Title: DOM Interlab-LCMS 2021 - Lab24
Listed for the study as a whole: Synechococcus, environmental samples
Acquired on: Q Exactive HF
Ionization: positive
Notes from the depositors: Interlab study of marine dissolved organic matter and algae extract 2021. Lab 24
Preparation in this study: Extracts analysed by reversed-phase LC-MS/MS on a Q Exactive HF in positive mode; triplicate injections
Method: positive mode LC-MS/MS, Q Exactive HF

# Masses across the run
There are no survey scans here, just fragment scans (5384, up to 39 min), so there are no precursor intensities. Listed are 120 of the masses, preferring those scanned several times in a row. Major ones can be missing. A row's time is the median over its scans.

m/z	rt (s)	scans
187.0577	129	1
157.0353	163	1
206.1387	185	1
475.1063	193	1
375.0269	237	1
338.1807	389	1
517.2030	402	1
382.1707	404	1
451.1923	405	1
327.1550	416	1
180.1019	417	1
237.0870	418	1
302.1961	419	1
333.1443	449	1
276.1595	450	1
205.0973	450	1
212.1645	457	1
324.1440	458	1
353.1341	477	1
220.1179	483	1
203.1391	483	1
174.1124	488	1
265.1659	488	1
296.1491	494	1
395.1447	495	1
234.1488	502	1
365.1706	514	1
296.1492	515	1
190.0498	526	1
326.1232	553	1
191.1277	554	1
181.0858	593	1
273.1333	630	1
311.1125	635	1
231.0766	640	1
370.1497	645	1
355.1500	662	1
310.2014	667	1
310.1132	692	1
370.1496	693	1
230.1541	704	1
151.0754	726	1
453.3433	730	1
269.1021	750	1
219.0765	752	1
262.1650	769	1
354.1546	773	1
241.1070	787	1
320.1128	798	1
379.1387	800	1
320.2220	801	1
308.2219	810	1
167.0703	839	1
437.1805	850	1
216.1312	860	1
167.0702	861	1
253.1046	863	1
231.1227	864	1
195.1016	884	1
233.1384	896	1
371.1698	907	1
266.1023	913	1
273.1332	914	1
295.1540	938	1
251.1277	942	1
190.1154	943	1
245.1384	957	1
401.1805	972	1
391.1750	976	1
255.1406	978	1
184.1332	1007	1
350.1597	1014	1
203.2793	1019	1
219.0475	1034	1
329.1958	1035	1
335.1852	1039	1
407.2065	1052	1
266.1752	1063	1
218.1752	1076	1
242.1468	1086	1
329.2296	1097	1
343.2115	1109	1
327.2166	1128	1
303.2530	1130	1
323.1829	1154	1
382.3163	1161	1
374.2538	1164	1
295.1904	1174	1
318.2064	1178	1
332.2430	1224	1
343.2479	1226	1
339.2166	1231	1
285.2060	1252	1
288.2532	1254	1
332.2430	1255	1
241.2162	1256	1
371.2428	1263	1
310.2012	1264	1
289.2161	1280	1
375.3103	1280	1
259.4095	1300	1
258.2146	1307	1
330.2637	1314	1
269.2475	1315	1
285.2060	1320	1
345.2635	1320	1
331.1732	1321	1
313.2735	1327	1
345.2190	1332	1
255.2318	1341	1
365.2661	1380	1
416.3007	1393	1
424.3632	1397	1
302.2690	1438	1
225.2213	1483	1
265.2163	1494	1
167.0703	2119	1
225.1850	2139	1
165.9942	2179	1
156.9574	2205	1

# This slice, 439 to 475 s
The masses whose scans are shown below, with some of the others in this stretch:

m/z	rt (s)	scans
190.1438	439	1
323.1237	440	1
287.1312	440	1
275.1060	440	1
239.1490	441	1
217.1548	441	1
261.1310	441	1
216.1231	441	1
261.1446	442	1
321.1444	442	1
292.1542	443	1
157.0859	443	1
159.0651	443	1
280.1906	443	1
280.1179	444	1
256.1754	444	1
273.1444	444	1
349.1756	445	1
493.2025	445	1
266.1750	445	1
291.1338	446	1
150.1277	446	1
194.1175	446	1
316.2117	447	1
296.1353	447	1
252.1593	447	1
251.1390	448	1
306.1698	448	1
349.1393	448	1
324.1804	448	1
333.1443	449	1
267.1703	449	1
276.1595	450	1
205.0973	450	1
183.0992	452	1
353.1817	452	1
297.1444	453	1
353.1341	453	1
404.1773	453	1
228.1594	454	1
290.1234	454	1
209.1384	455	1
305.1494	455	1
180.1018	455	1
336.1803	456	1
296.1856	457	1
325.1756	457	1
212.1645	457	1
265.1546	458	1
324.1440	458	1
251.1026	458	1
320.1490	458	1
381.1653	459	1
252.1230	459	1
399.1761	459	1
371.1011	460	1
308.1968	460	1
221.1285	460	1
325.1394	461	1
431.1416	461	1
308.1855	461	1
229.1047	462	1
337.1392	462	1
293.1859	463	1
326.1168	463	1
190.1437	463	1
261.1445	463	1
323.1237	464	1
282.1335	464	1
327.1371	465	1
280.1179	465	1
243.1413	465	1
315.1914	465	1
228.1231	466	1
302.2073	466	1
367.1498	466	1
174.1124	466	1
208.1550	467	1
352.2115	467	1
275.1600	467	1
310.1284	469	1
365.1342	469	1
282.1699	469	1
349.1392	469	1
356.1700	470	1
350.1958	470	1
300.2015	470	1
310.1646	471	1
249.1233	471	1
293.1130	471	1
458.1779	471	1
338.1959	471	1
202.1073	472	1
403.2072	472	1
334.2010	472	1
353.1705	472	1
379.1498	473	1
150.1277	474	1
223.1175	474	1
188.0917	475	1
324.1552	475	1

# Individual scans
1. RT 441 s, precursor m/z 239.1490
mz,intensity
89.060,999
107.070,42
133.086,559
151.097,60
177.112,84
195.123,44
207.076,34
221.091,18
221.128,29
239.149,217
[M+H]+ of C10H22O6, probably pentaethylene glycol, OCCOCCOCCOCCOCCO. Class: Organooxygen compounds.
Candidates for C10H22O6 [M+H]+, with the chance of each:
pentaethylene glycol, OCCOCCOCCOCCOCCO 0.90
something else 0.10
Peak assignments:
89.060 = C4H9O2+ from *CCOCCO
107.070 = C4H11O3+ from *OCCOCCO
133.086 = C6H13O3+ from *CCOCCOCCO
151.097 = C6H15O4+ from *OCCOCCOCCO
177.112 = C8H17O4+ from *CCOCCOCCOCCO
195.123 = C8H19O5+
239.149 = precursor

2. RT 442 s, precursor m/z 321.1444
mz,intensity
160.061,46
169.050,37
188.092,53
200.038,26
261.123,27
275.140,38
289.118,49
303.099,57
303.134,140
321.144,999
Composition C16H21N2O5+; not identified further.
Peak assignments:
160.061 = C6H10NO4+
169.050 = C8H9O4+
188.092 = C8H14NO4+
261.123 = C14H17N2O3+
275.140 = C15H19N2O3+
289.118 = C15H17N2O4+
303.134 = C16H19N2O4+
321.144 = precursor

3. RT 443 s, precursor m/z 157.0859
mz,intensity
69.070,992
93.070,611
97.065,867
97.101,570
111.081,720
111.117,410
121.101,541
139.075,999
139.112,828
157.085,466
Composition C8H13O3+; not identified further.
Peak assignments:
69.070 = C5H9+
93.070 = C7H9+
97.065 = C6H9O+
111.081 = C7H11O+
139.075 = C8H11O2+
157.085 = precursor

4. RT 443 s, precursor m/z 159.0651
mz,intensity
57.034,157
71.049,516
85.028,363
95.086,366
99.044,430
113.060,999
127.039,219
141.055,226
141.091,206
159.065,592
Formula only (level 4): ion C7H11O4+; adduct uncertain.
Peak assignments:
57.034 = C3H5O+
71.049 = C4H7O+
85.028 = C4H5O2+
99.044 = C5H7O2+
113.060 = C6H9O2+
127.039 = C6H7O3+
141.055 = C7H9O3+
159.065 = precursor

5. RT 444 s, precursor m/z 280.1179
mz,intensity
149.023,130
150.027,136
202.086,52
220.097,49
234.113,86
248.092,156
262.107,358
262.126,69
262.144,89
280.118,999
Composition C14H18NO5+; not identified further.
Peak assignments:
149.023 = C8H5O3+
202.086 = C12H12NO2+
220.097 = C12H14NO3+
234.113 = C13H16NO3+
248.092 = C13H14NO4+
262.107 = C14H16NO4+
280.118 = precursor

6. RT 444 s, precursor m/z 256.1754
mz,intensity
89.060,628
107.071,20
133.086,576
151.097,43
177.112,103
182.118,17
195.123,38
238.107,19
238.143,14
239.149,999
Elutes with scan 1, and together they fit one molecule, C10H22O6, as [M+H]+ there and [M+NH4]+ here. C10H22O6, seen as [M+NH4]+; assigned to pentaethylene glycol, OCCOCCOCCOCCOCCO. Class: Organooxygen compounds.
Candidates for C10H22O6 [M+NH4]+, with the chance of each:
pentaethylene glycol, OCCOCCOCCOCCOCCO 0.91
something else 0.09
Peak assignments:
89.060 = C4H9O2+ from *CCOCCO
133.086 = C6H13O3+ from *CCOCCOCCO
151.097 = C6H15O4+ from *OCCOCCOCCO
177.112 = C8H17O4+ from *CCOCCOCCOCCO
239.149 = C10H23O6+

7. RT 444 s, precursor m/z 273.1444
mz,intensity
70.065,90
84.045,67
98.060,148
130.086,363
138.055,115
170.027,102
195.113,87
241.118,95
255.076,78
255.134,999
C12H21N2O5+; most likely C12H20N2O5 as [M+H]+. No structure assigned. Class: Carboxylic acids and derivatives.
Peak assignments:
70.065 = C4H8N+
84.045 = C4H6NO+
98.060 = C5H8NO+
130.086 = C6H12NO2+
138.055 = C7H8NO2+
195.113 = C10H15N2O2+
241.118 = C11H17N2O4+
255.134 = C12H19N2O4+

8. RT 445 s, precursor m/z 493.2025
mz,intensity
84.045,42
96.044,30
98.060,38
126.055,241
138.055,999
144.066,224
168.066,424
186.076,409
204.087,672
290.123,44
C20H33N2O12+; most likely C20H32N2O12 as [M+H]+. No structure assigned.
Peak assignments:
84.045 = C4H6NO+
126.055 = C6H8NO2+
138.055 = C7H8NO2+
144.066 = C6H10NO3+
168.066 = C8H10NO3+
186.076 = C8H12NO4+
204.087 = C8H14NO5+
290.123 = C12H20NO7+

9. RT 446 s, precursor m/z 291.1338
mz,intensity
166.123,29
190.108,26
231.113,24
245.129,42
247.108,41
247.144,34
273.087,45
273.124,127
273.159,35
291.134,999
Composition C15H19N2O4+; not identified further.
Peak assignments:
166.123 = C10H16NO+
231.113 = C13H15N2O2+
245.129 = C14H17N2O2+
247.108 = C13H15N2O3+
247.144 = C14H19N2O2+
273.124 = C15H17N2O3+
291.134 = precursor

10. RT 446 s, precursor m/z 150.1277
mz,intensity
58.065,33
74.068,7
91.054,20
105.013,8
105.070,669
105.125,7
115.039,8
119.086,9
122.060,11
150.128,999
Composition C10H16N+; not identified further. Class: Benzene and substituted derivatives.
Peak assignments:
58.065 = C3H8N+
105.070 = C8H9+
150.128 = precursor

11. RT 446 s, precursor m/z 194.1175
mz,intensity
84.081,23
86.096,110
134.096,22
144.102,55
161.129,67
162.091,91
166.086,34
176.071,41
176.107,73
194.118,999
Composition C11H16NO2+; not identified further.
Peak assignments:
84.081 = C5H10N+
86.096 = C5H12N+
134.096 = C9H12N+
144.102 = C7H14NO2+
162.091 = C10H12NO+
166.086 = C9H12NO2+
176.107 = C11H14NO+
194.118 = precursor

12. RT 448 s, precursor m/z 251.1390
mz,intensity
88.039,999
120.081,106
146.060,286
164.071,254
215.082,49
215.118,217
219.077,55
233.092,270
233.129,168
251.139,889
Composition C13H19N2O3+; not identified further.
Peak assignments:
88.039 = C3H6NO2+
120.081 = C8H10N+
146.060 = C9H8NO+
164.071 = C9H10NO2+
215.118 = C13H15N2O+
233.129 = C13H17N2O2+
251.139 = precursor

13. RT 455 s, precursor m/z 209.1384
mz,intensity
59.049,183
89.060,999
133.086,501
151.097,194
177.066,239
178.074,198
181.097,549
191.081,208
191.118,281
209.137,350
Small ions: 151.097 C6H15O4+, 133.086 C6H13O3+, 89.060 C4H9O2+, 59.049 C3H7O+. Often a marker: 133.086 (polyethylene glycol unit), 89.060 (polyethylene glycol unit); isomers are possible.

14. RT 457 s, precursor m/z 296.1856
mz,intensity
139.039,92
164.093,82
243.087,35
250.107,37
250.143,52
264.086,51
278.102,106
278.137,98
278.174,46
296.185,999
Ion formula probably C16H26NO4+. Another ion of the same compound would help confirm this.

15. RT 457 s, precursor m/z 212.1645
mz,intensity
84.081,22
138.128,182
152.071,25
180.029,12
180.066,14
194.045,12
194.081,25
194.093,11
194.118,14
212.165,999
C12H22NO2+; most likely C12H21NO2 as [M+H]+. No structure assigned.
Peak assignments:
84.081 = C5H10N+
138.128 = C9H16N+
212.165 = precursor

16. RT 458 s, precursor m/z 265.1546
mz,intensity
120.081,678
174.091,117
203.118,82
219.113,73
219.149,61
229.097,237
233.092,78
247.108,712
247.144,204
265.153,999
C14H21N2O3+; most likely C14H20N2O3 as [M+H]+. No structure assigned. Class: Carboxylic acids and derivatives.
Peak assignments:
120.081 = C8H10N+
174.091 = C11H12NO+
203.118 = C12H15N2O+
219.113 = C12H15N2O2+
219.149 = C13H19N2O+
247.144 = C14H19N2O2+
265.153 = precursor

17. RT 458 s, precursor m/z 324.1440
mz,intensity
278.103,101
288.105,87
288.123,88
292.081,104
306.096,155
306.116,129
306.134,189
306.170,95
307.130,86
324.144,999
C16H22NO6+; most likely C16H21NO6 as [M+H]+. No structure assigned.
Peak assignments:
278.103 = C14H16NO5+
288.123 = C16H18NO4+
306.134 = C16H20NO5+
324.144 = precursor

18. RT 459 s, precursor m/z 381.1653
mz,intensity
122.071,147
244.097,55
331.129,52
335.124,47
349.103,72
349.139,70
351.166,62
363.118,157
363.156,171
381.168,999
Likely metal adduct ion.

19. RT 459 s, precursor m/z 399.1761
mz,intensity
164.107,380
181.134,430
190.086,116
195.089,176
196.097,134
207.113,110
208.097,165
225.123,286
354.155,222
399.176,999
Ion formula probably C18H27N2O8+.
Peak assignments:
164.107 = C10H14NO+
181.134 = C10H17N2O+
190.086 = C11H12NO2+
195.089 = C10H13NO3+•
196.097 = C10H14NO3+
207.113 = C11H15N2O2+
208.097 = C11H14NO3+
225.123 = C11H17N2O3+
354.155 = C17H24NO7+
399.176 = precursor

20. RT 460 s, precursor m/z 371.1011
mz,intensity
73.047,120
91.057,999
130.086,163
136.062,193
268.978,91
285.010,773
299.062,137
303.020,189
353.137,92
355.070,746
Likely siloxane background ion.

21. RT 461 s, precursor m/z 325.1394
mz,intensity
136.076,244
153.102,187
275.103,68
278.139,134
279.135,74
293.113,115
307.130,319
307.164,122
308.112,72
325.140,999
Composition C15H21N2O6+; not identified further.
Peak assignments:
136.076 = C8H10NO+
153.102 = C8H13N2O+
275.103 = C14H15N2O4+
293.113 = C14H17N2O5+
308.112 = C15H18NO6+
325.140 = precursor

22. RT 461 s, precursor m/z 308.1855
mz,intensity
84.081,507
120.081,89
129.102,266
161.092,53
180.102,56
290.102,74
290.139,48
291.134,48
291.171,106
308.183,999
Small ions: 129.102 C6H13N2O+, 120.081 C8H10N+, 84.081 C5H10N+. Often a marker: 120.081 (phenylalanine immonium), 84.081 (lysine or pipecolate immonium); isomers are possible.

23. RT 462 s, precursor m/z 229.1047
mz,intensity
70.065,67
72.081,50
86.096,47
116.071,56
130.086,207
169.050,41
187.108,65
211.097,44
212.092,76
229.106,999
Small ions: 169.050 C8H9O4+, 86.096 C5H12N+, 72.081 C4H10N+, 70.065 C4H8N+. Often a marker: 86.096 (leucine or isoleucine immonium), 70.065 (proline immonium); isomers are possible.

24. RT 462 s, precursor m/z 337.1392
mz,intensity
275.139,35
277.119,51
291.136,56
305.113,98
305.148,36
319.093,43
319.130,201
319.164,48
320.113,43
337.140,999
Ion formula probably C16H21N2O6+.

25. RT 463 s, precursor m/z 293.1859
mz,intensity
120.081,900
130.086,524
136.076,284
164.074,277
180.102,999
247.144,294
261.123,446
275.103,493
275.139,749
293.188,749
Ion formula probably C16H25N2O3+.
Peak assignments:
120.081 = C8H10N+
130.086 = C6H12NO2+
136.076 = C8H10NO+
180.102 = C10H14NO2+
247.144 = C14H19N2O2+
293.188 = precursor

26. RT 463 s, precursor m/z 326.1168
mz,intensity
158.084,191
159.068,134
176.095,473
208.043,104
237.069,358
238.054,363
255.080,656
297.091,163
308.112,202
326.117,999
C14H20N3O4S+; most likely C14H19N3O4S as [M+H]+. No structure assigned.
Peak assignments:
158.084 = C10H10N2+•
159.068 = C10H9NO+•
176.095 = C10H12N2O+•
208.043 = C10H10NO2S+
237.069 = C11H13N2O2S+
238.054 = C11H12NO3S+
255.080 = C11H15N2O3S+
297.091 = C13H17N2O4S+
326.117 = precursor

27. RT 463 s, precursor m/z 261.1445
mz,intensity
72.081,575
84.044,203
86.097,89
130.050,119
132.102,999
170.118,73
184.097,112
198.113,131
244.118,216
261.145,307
Tentatively gamma-Glutamylleucine, CC(C)CC(NC(=O)CCC(N)C(=O)O)C(=O)O or a related isomer (C11H20N2O5, [M+H]+). Class: Carboxylic acids and derivatives.
Peak assignments:
72.081 = C4H10N+
84.044 = C4H6NO+
86.097 = C5H12N+
130.050 = C5H8NO3+
132.102 = C6H14NO2+
170.118 = C9H16NO2+
184.097 = C9H14NO3+
198.113 = C10H16NO3+
244.118 = C11H18NO5+
261.145 = precursor

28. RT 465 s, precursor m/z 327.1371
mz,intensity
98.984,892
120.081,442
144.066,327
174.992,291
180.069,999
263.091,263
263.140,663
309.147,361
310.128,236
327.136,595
Small ions: 144.066 C6H10NO3+, 120.081 C8H10N+. Often a marker: 120.081 (phenylalanine immonium); isomers are possible.

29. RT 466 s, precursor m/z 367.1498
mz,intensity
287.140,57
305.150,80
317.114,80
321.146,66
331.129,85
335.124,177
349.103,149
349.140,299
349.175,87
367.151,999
Ion formula probably C17H23N2O7+.
Peak assignments:
305.150 = C16H21N2O4+
317.114 = C16H17N2O5+
331.129 = C17H19N2O5+
335.124 = C16H19N2O6+
349.140 = C17H21N2O6+
367.151 = precursor

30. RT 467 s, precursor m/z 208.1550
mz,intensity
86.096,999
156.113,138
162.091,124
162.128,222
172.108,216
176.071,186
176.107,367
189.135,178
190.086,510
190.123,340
Small ions: 86.096 C5H12N+. Often a marker: 86.096 (leucine or isoleucine immonium); isomers are possible.

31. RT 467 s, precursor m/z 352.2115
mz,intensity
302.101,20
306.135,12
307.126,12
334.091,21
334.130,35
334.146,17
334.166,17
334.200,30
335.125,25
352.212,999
Losses from the precursor: H2O to 334.200.

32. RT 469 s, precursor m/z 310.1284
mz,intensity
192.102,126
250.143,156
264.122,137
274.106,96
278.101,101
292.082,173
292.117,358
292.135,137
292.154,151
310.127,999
C15H20NO6+; most likely C15H19NO6 as [M+H]+. No structure assigned.

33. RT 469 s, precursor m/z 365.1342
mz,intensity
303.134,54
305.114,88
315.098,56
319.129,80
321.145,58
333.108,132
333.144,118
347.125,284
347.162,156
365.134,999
Ion formula probably C17H21N2O7+.
Peak assignments:
303.134 = C16H19N2O4+
305.114 = C15H17N2O5+
315.098 = C16H15N2O5+
319.129 = C16H19N2O5+
321.145 = C16H21N2O5+
333.108 = C16H17N2O6+
365.134 = precursor

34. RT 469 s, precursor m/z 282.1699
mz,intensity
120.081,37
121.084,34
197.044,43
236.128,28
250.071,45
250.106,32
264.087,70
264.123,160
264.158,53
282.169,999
Ion formula probably C15H24NO4+.

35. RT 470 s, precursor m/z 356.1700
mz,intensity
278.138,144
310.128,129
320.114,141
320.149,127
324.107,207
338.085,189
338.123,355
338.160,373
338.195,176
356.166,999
Losses from the precursor: H2O to 338.160, 2 H2O to 320.149, C2H6O to 310.128.

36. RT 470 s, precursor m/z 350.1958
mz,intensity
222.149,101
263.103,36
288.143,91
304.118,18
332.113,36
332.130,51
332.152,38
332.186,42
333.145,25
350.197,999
Losses from the precursor: H2O to 332.186.

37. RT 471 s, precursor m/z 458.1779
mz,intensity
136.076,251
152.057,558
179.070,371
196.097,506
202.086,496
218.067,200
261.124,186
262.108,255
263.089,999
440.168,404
C20H24N7O6+; most likely C20H23N7O6 as [M+H]+. No structure assigned.
Peak assignments:
136.076 = C8H10NO+
152.057 = C5H6N5O+
179.070 = C10H11O3+
196.097 = C10H14NO3+
202.086 = C12H12NO2+
218.067 = C9H8N5O2+
261.124 = C14H17N2O3+
262.108 = C14H16NO4+
263.089 = C10H11N6O3+
440.168 = C20H22N7O5+

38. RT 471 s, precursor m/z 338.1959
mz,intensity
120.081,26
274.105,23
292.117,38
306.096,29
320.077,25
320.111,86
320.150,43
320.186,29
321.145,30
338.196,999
Composition C18H28NO5+; not identified further. Another ion of the same compound would help confirm this.

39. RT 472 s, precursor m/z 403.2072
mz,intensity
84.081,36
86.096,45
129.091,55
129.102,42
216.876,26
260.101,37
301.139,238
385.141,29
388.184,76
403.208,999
Small ions: 129.102 C6H13N2O+, 129.091 C7H13O2+, 86.096 C5H12N+, 84.081 C5H10N+. Often a marker: 86.096 (leucine or isoleucine immonium), 84.081 (lysine or pipecolate immonium); isomers are possible. Tentative formulas, best first: C18H31N2O8+, score 0.32.

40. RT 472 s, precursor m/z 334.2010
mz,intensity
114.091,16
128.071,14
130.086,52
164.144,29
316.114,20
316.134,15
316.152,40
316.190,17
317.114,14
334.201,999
C19H28NO4+; most likely C19H27NO4 as [M+H]+. No structure assigned.
Peak assignments:
114.091 = C6H12NO+
128.071 = C6H10NO2+
130.086 = C6H12NO2+
164.144 = C11H18N+
334.201 = precursor

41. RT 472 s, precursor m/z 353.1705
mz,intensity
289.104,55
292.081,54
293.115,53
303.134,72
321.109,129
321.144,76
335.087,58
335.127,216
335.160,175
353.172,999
Likely metal adduct ion.

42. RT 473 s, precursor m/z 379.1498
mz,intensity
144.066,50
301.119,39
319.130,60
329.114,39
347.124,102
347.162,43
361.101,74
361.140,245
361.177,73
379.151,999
Ion formula probably C18H23N2O7+.
Peak assignments:
144.066 = C6H10NO3+
301.119 = C16H17N2O4+
329.114 = C17H17N2O5+
347.124 = C17H19N2O6+
361.140 = C18H21N2O6+
379.151 = precursor

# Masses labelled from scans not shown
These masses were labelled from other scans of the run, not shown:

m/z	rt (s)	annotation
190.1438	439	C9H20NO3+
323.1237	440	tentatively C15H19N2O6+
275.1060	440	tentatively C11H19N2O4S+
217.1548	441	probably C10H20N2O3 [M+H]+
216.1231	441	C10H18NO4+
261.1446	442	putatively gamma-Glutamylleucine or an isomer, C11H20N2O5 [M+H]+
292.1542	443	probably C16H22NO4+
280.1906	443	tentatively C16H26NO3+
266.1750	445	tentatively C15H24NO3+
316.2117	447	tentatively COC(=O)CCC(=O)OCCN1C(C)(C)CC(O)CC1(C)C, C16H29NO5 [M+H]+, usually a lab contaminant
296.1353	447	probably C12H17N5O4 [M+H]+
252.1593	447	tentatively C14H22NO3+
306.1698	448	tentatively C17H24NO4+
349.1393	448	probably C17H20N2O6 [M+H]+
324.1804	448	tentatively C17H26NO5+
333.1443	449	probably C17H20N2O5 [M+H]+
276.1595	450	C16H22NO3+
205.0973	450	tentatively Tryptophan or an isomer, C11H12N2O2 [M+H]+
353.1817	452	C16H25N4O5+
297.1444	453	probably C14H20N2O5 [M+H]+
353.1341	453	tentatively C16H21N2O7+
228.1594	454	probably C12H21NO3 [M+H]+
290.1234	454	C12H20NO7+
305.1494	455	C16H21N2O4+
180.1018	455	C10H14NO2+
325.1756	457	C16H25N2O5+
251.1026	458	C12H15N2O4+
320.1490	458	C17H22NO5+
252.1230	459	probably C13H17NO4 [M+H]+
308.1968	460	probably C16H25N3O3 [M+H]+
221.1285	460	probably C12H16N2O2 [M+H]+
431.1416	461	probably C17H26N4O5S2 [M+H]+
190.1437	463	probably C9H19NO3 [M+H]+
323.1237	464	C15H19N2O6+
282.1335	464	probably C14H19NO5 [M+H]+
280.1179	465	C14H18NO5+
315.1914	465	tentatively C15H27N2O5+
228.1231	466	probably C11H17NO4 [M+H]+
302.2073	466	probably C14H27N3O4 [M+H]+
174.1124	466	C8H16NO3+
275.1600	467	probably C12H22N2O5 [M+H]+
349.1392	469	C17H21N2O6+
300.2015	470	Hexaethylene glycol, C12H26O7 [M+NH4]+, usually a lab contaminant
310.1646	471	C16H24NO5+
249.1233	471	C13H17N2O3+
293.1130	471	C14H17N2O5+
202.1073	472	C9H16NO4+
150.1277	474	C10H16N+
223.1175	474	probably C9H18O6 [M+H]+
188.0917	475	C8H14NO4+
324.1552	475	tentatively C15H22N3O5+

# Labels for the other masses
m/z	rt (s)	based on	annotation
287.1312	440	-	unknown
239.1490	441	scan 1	likely pentaethylene glycol, C10H22O6 [M+H]+, usually a lab contaminant
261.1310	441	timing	probably [M+Na]+ of the molecule that gives 239.1490 (likely pentaethylene glycol), usually a lab contaminant
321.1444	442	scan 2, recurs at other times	C16H21N2O5+ (perhaps background, or a peak's tail)
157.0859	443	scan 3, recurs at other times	C8H13O3+ (perhaps background, or a peak's tail)
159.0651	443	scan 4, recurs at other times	C7H11O4+ (perhaps background, or a peak's tail)
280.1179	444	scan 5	C14H18NO5+
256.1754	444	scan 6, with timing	probably [M+NH4]+ of the molecule that gives 239.1490 (likely pentaethylene glycol), usually a lab contaminant
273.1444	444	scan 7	probably C12H20N2O5 [M+H]+
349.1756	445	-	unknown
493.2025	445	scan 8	probably C20H32N2O12 [M+H]+
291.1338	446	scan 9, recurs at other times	C15H19N2O4+ (perhaps background, or a peak's tail)
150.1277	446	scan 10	C10H16N+
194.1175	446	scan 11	C11H16NO2+
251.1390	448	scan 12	C13H19N2O3+
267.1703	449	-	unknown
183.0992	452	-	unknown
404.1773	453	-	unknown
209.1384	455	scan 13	unknown
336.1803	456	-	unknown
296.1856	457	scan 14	tentatively C16H26NO4+
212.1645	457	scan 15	probably C12H21NO2 [M+H]+
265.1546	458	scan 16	probably C14H20N2O3 [M+H]+
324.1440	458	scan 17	probably C16H21NO6 [M+H]+
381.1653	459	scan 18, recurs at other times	probably a metal adduct ion (perhaps background, or a peak's tail)
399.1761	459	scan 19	tentatively C18H27N2O8+
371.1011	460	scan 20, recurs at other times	probably a siloxane background ion (perhaps background, or a peak's tail)
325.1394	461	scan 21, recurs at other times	C15H21N2O6+ (perhaps background, or a peak's tail)
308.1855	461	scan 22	unknown
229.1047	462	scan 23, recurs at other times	unknown (perhaps background, or a peak's tail)
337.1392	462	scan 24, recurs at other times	tentatively C16H21N2O6+ (perhaps background, or a peak's tail)
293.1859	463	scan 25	tentatively C16H25N2O3+
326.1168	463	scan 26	probably C14H19N3O4S [M+H]+
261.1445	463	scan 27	tentatively gamma-Glutamylleucine or an isomer, C11H20N2O5 [M+H]+
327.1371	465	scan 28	unknown
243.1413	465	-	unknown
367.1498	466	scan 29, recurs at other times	tentatively C17H23N2O7+ (perhaps background, or a peak's tail)
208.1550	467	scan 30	unknown
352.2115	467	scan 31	unknown
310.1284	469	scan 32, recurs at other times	probably C15H19NO6 [M+H]+ (perhaps background, or a peak's tail)
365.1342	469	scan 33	tentatively C17H21N2O7+
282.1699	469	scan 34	tentatively C15H24NO4+
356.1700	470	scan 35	unknown
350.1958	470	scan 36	unknown
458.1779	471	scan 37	probably C20H23N7O6 [M+H]+
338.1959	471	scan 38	probably C18H28NO5+
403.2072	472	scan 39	unknown
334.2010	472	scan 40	probably C19H27NO4 [M+H]+
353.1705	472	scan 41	probably a metal adduct ion
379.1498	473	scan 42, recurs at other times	tentatively C18H23N2O7+ (perhaps background, or a peak's tail)

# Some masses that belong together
- At 441 s, 3 masses probably come from one molecule, likely pentaethylene glycol (C10H22O6), usually a lab contaminant: 239.1490 [M+H]+, 261.1310 [M+Na]+ and 256.1754 [M+NH4]+.